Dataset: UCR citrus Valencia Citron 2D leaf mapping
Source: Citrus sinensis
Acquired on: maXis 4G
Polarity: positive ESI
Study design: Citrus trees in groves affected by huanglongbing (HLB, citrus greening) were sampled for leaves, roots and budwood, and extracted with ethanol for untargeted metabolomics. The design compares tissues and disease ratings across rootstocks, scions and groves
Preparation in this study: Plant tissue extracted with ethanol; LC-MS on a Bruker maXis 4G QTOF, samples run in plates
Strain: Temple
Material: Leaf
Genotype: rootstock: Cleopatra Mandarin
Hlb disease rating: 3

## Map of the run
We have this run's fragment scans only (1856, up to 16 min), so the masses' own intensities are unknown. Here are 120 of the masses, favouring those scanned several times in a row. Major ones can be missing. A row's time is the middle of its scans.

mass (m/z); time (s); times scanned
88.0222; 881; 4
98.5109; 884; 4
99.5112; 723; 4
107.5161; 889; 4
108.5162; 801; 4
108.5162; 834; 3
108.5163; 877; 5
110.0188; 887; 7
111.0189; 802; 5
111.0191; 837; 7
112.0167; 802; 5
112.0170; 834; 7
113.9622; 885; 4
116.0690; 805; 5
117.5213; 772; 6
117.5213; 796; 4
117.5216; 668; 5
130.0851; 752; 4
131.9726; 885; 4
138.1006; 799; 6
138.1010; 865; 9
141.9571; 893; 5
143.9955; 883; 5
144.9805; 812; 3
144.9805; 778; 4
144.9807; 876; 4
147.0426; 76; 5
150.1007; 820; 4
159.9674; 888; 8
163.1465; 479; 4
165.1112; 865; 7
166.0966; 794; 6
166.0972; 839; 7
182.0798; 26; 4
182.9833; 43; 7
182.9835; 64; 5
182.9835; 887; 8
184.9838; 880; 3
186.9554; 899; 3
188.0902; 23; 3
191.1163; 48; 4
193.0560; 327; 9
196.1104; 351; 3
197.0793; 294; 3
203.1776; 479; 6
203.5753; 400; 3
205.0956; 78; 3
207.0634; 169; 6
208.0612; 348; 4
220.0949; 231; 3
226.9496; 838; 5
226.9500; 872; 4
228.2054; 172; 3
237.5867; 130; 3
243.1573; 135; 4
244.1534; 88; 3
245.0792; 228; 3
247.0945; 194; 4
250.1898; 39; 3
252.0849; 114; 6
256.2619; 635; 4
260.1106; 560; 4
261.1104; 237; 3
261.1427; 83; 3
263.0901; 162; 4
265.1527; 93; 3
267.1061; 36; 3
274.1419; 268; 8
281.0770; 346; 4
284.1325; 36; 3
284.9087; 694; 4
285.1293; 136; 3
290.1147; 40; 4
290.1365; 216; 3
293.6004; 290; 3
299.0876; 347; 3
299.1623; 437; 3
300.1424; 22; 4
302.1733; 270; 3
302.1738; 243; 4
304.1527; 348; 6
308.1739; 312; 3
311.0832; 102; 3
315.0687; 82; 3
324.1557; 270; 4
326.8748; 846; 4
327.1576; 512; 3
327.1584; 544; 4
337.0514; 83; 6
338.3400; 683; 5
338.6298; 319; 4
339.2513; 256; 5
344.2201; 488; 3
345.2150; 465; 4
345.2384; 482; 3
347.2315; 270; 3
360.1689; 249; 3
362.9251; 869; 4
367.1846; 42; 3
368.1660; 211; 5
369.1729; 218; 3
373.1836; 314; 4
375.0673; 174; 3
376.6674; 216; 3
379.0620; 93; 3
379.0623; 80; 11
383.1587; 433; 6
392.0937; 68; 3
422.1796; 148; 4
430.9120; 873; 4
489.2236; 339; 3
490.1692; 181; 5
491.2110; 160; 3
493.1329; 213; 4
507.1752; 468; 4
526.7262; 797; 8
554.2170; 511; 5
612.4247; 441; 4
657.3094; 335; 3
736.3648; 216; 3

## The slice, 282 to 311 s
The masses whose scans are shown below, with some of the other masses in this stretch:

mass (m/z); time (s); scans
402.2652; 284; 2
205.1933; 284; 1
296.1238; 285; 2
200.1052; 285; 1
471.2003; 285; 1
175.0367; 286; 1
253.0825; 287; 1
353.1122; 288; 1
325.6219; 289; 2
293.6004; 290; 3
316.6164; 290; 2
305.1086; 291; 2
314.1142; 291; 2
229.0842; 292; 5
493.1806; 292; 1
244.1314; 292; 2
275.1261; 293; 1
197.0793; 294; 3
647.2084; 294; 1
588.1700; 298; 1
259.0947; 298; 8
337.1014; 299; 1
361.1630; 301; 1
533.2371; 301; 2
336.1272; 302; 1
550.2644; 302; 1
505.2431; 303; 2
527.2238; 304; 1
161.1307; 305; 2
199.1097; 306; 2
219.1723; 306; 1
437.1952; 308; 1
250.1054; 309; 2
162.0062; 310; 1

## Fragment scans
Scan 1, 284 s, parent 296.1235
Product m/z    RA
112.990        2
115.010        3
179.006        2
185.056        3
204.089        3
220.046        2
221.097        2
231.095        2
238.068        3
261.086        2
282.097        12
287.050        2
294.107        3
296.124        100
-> Tentative composition C16H19NNaO3+. This ion alone may not settle the call.

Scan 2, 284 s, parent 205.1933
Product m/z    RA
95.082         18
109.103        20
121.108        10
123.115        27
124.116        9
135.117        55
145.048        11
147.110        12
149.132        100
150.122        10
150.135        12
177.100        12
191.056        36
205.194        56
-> Composition C15H25+; not identified further.

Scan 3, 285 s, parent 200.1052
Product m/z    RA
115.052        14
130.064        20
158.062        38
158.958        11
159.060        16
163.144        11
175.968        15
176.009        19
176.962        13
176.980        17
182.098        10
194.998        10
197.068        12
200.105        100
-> Composition C13H14NO+; not identified further. This scan alone may not settle the call.

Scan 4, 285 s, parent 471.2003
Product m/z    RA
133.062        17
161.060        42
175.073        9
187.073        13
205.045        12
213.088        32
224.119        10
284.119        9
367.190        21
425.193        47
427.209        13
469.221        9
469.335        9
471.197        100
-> [M+H]+ of C26H30O8; probably Limonin, CC1(C)OC2CC(=O)OCC23C1CC(=O)C1(C)C3CCC2(C)C(c3ccoc3)OC(=O)C3OC321 or a near isomer.
Structure candidates for C26H30O8 [M+H]+, most likely first: Limonin, CC1(C)OC2CC(=O)OCC23C1CC(=O)C1(C)C3CCC2(C)C(c3ccoc3)OC(=O)C3OC321, p=0.35 | CC1(O)CC2CC(=O)OCC23C1CC(=O)C1(C)C3CCC2(C)C(c3ccoc3)OC(=O)C3OC321, p=0.08 | CC12COC3C1C(C)(C=CC(=O)O2)C1CCC2(C)C(c4ccoc4)OC(=O)C4OC42C1(C)C3O, p=0.07 | CC1(C)OC2CC(=O)OCC23C1CC(=O)C1(C)C3CCC2(C)C(c3ccco3)OC(=O)C3OC321, p=0.07 | CC1(C)OC2CCC(=O)OC23C1CC(=O)C1(C)C3CCC2(C)C(c3ccoc3)OC(=O)C3OC321, p=0.05 | none of these, p=0.38
Fragment ions: m/z 161.060 C10H9O2+ | m/z 175.073 C11H11O2+ | m/z 187.073 C12H11O2+ | m/z 213.088 C14H13O2+ | m/z 367.190 C23H27O4+ | m/z 425.193 C25H29O6+ | m/z 427.209 C25H31O6+ | m/z 471.197 precursor

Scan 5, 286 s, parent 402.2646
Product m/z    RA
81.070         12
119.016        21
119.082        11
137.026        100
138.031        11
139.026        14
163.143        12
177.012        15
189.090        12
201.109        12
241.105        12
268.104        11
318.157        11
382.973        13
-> Tentative composition C24H36NO4+.
Fragment ions: m/z 81.070 C6H9+ | m/z 189.090 C12H13O2+ | m/z 201.109 C10H17O4+

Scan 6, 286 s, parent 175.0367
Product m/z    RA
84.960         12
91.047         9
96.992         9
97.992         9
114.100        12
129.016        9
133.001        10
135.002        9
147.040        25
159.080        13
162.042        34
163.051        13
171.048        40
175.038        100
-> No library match. No formula scored well. Precursor loses CO to 147.040.

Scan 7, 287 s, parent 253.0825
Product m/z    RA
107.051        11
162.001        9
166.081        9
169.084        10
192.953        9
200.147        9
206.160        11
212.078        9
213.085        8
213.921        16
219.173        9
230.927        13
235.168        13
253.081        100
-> Tentative composition C14H14NaO3+. This ion alone may not settle the call.

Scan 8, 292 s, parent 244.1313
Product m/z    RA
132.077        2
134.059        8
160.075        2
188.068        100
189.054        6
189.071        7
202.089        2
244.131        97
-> Likely formula C15H17NO2 ([M+H]+, ion C15H18NO2+). This scan alone may not settle the call.
Fragment ions: m/z 134.059 C8H8NO+ | m/z 188.068 C11H10NO2+ | m/z 244.131 precursor

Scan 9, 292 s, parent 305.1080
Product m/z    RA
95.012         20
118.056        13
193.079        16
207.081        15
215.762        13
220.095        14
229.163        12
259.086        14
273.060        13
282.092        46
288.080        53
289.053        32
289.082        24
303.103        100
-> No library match. No formula scored well. Precursor loses NH3 to 288.080. Low-mass fragments fit 95.012 C5H3O2+.

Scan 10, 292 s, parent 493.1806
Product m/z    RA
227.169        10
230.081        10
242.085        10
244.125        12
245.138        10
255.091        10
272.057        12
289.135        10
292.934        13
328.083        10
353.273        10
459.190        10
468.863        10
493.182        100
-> Tentative composition C26H30NaO8+. This ion alone may not settle the call.

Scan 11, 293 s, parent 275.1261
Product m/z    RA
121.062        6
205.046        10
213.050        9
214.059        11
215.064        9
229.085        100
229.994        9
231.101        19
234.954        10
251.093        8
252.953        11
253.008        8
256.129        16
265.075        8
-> Tentative composition C16H19O4+. This scan alone may not settle the call.
Fragment ions: m/z 205.046 C11H9O4+ | m/z 229.085 C14H13O3+ | m/z 231.101 C14H15O3+

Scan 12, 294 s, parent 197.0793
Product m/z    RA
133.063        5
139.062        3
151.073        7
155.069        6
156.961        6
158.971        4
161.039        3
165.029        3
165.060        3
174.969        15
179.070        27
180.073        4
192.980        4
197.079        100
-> Tentative composition C10H13O4+.
Structure candidates for C10H12O4 [M+H]+, most likely first: Xanthoxylin, COc1cc(O)c(C(C)=O)c(OC)c1, p=0.35 | 2',6'-Dimethoxy-4'-hydroxyacetophenone, COc1cc(O)cc(OC)c1C(C)=O, p=0.04 | Ebracteolata cpd B, COc1cc(O)c(C)c(O)c1C(C)=O, p=0.03 | none of these, p=0.58
Fragment ions: m/z 133.063 C9H9O+ | m/z 151.073 C9H11O2+ | m/z 155.069 C8H11O3+ | m/z 179.070 C10H11O3+ | m/z 197.079 precursor

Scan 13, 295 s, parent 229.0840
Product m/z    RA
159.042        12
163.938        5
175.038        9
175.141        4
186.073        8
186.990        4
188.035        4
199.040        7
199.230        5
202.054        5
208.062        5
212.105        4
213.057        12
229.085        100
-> Composition C14H13O3+; not identified further. This scan alone may not settle the call.

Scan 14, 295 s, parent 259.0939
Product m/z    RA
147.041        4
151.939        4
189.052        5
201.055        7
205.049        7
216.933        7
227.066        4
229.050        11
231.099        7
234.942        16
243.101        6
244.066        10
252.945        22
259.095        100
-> Composition C15H15O4+; not identified further. This scan alone may not settle the call.

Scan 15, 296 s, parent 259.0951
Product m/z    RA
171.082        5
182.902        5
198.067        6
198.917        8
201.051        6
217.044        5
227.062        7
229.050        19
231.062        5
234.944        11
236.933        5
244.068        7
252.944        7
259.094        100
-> Composition C15H15O4+; not identified further. This scan alone may not settle the call.

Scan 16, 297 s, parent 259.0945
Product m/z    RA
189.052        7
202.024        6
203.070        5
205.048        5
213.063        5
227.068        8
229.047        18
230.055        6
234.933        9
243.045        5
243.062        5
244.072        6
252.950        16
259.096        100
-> Composition C15H15O4+; not identified further. This scan alone may not settle the call.

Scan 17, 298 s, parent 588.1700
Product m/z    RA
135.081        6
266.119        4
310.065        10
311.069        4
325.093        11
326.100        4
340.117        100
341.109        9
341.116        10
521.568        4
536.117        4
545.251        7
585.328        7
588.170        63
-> Likely formula C28H29NO13 ([M+H]+, ion C28H30NO13+). This scan alone may not settle the call.
Fragment ions: m/z 266.119 C10H20NO7+ | m/z 326.100 C18H16NO5+ | m/z 340.117 C19H18NO5+ | m/z 341.116 C23H17O3+ | m/z 536.117 C27H22NO11+ | m/z 588.170 precursor

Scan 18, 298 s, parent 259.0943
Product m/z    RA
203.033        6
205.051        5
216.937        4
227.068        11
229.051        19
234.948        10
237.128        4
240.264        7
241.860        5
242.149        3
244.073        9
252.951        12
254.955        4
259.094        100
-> Composition C15H15O4+; not identified further. This scan alone may not settle the call.

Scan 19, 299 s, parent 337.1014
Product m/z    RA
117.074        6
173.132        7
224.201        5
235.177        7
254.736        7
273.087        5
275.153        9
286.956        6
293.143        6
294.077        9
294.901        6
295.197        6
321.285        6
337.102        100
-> Tentative composition C18H18NaO5+. This ion alone may not settle the call.

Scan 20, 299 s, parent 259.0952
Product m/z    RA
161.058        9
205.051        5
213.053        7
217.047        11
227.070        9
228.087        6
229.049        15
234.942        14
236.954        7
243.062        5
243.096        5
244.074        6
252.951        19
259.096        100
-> Composition C15H15O4+; not identified further. This scan alone may not settle the call.

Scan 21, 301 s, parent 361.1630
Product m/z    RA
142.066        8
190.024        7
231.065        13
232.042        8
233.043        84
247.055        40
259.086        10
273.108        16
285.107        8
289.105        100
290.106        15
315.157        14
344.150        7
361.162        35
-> Likely formula C20H24O6 ([M+H]+, ion C20H25O6+).
Fragment ions: m/z 231.065 C13H11O4+ | m/z 233.043 C12H9O5+ | m/z 273.108 C16H17O4+ | m/z 289.105 C16H17O5+ | m/z 315.157 C19H23O4+ | m/z 361.162 precursor

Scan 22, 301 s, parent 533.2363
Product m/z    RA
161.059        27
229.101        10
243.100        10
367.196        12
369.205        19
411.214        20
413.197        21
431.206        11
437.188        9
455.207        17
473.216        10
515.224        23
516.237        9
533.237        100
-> Likely formula C28H36O10 ([M+H]+, ion C28H37O10+).
Structure candidates for C28H36O10 [M+H]+, most likely first: Nomilinic acid, CC(=O)OC(CC(=O)O)C1(C)C(C(C)(C)O)CC(=O)C2(C)C1CCC1(C)C(c3ccoc3)OC(=O)C3OC312, p=0.22 | CC(=O)OC(C)(C)C1C(=O)CC2(C)C(CCC3(C)C(c4ccoc4)OC(=O)C4OC432)C1(C)C(O)CC(=O)O, p=0.07 | none of these, p=0.71
Fragment ions: m/z 161.059 C10H9O2+ | m/z 229.101 C18H13+ | m/z 243.100 C15H15O3+ | m/z 367.196 C16H31O9+ | m/z 369.205 C23H29O4+ | m/z 411.214 C25H31O5+ | m/z 431.206 C24H31O7+ | m/z 473.216 C26H33O8+ | m/z 515.224 C28H35O9+ | m/z 533.237 precursor

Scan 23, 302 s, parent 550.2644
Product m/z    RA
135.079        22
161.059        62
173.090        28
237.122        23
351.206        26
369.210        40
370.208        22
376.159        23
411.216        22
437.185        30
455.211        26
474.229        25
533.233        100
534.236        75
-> Comes out with scan 22, and the two masses fit one molecule, C28H36O10, as [M+H]+ there and [M+NH4]+ here. That would make the ion C28H40NO10+.
Fragment ions: m/z 135.079 C9H11O+ | m/z 161.059 C10H9O2+ | m/z 351.206 C27H27+ | m/z 369.210 C16H33O9+ | m/z 376.159 C16H26NO9+ | m/z 474.229 C22H36NO10+ | m/z 533.233 C28H37O10+

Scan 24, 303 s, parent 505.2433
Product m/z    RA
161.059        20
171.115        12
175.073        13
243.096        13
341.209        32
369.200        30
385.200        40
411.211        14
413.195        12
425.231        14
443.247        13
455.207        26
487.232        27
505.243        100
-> Tentative composition C27H37O9+.
Fragment ions: m/z 161.059 C10H9O2+ | m/z 171.115 C13H15+ | m/z 175.073 C11H11O2+ | m/z 341.209 C22H29O3+ | m/z 369.200 C23H29O4+ | m/z 385.200 C23H29O5+ | m/z 411.211 C25H31O5+ | m/z 413.195 C24H29O6+ | m/z 425.231 C26H33O5+ | m/z 455.207 C26H31O7+ | m/z 487.232 C27H35O8+ | m/z 505.243 precursor

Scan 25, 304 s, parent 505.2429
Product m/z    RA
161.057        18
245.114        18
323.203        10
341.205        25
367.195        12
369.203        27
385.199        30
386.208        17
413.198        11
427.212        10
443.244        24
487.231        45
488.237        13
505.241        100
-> Tentative composition C27H37O9+.
Fragment ions: m/z 245.114 C15H17O3+ | m/z 323.203 C15H31O7+ | m/z 341.205 C22H29O3+ | m/z 367.195 C16H31O9+ | m/z 369.203 C23H29O4+ | m/z 385.199 C23H29O5+ | m/z 427.212 C25H31O6+ | m/z 487.231 C27H35O8+ | m/z 505.241 precursor

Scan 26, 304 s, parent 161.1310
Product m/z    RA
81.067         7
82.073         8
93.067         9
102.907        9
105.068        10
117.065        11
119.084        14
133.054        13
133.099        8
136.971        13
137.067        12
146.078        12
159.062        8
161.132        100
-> Composition C12H17+; not identified further. This scan alone may not settle the call.

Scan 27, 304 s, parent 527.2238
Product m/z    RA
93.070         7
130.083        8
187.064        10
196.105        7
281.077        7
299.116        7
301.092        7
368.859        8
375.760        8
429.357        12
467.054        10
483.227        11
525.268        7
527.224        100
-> Composition C27H36NaO9+; not identified further. This ion alone may not settle the call.

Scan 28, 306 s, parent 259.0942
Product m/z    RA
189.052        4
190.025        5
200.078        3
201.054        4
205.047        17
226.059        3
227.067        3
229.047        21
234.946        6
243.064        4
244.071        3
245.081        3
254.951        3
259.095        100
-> Likely formula C15H14O4 ([M+H]+, ion C15H15O4+). This scan alone may not settle the call.
Fragment ions: m/z 189.052 C11H9O3+ | m/z 201.054 C12H9O3+ | m/z 205.047 C11H9O4+ | m/z 227.067 C14H11O3+ | m/z 229.047 C13H9O4+ | m/z 243.064 C14H11O4+ | m/z 259.095 precursor

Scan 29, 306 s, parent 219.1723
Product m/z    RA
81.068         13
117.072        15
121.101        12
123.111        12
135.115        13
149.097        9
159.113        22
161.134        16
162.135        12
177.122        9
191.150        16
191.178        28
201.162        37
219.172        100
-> Tentative composition C15H23O+.

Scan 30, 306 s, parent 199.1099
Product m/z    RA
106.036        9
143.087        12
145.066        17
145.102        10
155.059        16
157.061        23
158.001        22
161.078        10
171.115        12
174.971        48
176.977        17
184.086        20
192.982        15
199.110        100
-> Composition C14H15O+; not identified further. This scan alone may not settle the call.

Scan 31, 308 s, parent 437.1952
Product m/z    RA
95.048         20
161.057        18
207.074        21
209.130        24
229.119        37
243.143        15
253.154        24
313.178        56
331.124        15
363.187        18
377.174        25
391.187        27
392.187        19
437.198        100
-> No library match. Formula candidates: C18H33N2O8S+, score 0.26. Precursor loses CH2O2 to 391.187.

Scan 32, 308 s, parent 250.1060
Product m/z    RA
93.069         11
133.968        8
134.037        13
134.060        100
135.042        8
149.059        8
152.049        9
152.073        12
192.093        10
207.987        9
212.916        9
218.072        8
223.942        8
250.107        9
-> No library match. Formula candidates: C13H16NO4+, score 0.50.

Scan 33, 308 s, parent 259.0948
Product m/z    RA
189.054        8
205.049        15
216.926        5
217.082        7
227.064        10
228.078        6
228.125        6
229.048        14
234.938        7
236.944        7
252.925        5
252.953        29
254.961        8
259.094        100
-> Composition C15H15O4+; not identified further. This scan alone may not settle the call.

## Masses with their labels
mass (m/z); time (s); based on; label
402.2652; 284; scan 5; tentatively C24H36NO4+
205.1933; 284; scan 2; probably C15H25+
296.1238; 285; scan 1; tentatively C16H19NNaO3+
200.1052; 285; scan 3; probably C13H14NO+
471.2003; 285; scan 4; likely Limonin or an isomer, C26H30O8 [M+H]+
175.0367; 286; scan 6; unassigned
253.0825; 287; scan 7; tentatively C14H14NaO3+
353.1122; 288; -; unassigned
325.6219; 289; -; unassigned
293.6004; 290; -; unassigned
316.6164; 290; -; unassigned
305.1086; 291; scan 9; unassigned
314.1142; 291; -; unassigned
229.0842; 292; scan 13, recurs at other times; probably C14H13O3+ (perhaps background, or a peak's tail)
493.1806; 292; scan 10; tentatively C26H30NaO8+
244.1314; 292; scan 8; probably C15H17NO2 [M+H]+
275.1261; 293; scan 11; tentatively C16H19O4+
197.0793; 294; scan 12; tentatively C10H13O4+
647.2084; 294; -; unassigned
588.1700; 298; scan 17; probably C28H29NO13 [M+H]+
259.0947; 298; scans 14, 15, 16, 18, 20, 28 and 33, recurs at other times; probably C15H14O4 [M+H]+ (perhaps background, or a peak's tail)
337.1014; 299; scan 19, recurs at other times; tentatively C18H18NaO5+ (perhaps background, or a peak's tail)
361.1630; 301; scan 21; probably C20H24O6 [M+H]+
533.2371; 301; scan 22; probably C28H36O10 [M+H]+
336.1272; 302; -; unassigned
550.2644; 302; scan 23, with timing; probably [M+NH4]+ of the molecule that gives 533.2371 (C28H36O10)
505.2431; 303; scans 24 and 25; tentatively C27H37O9+
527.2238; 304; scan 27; probably C27H36NaO9+
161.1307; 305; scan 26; probably C12H17+
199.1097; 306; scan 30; probably C14H15O+
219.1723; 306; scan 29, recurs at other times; tentatively C15H23O+ (perhaps background, or a peak's tail)
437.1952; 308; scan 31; unassigned
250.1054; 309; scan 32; unassigned
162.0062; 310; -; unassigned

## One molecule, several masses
- At 301 s, 2 masses probably come from one molecule, C28H36O10: 533.2371 [M+H]+ and 550.2644 [M+NH4]+.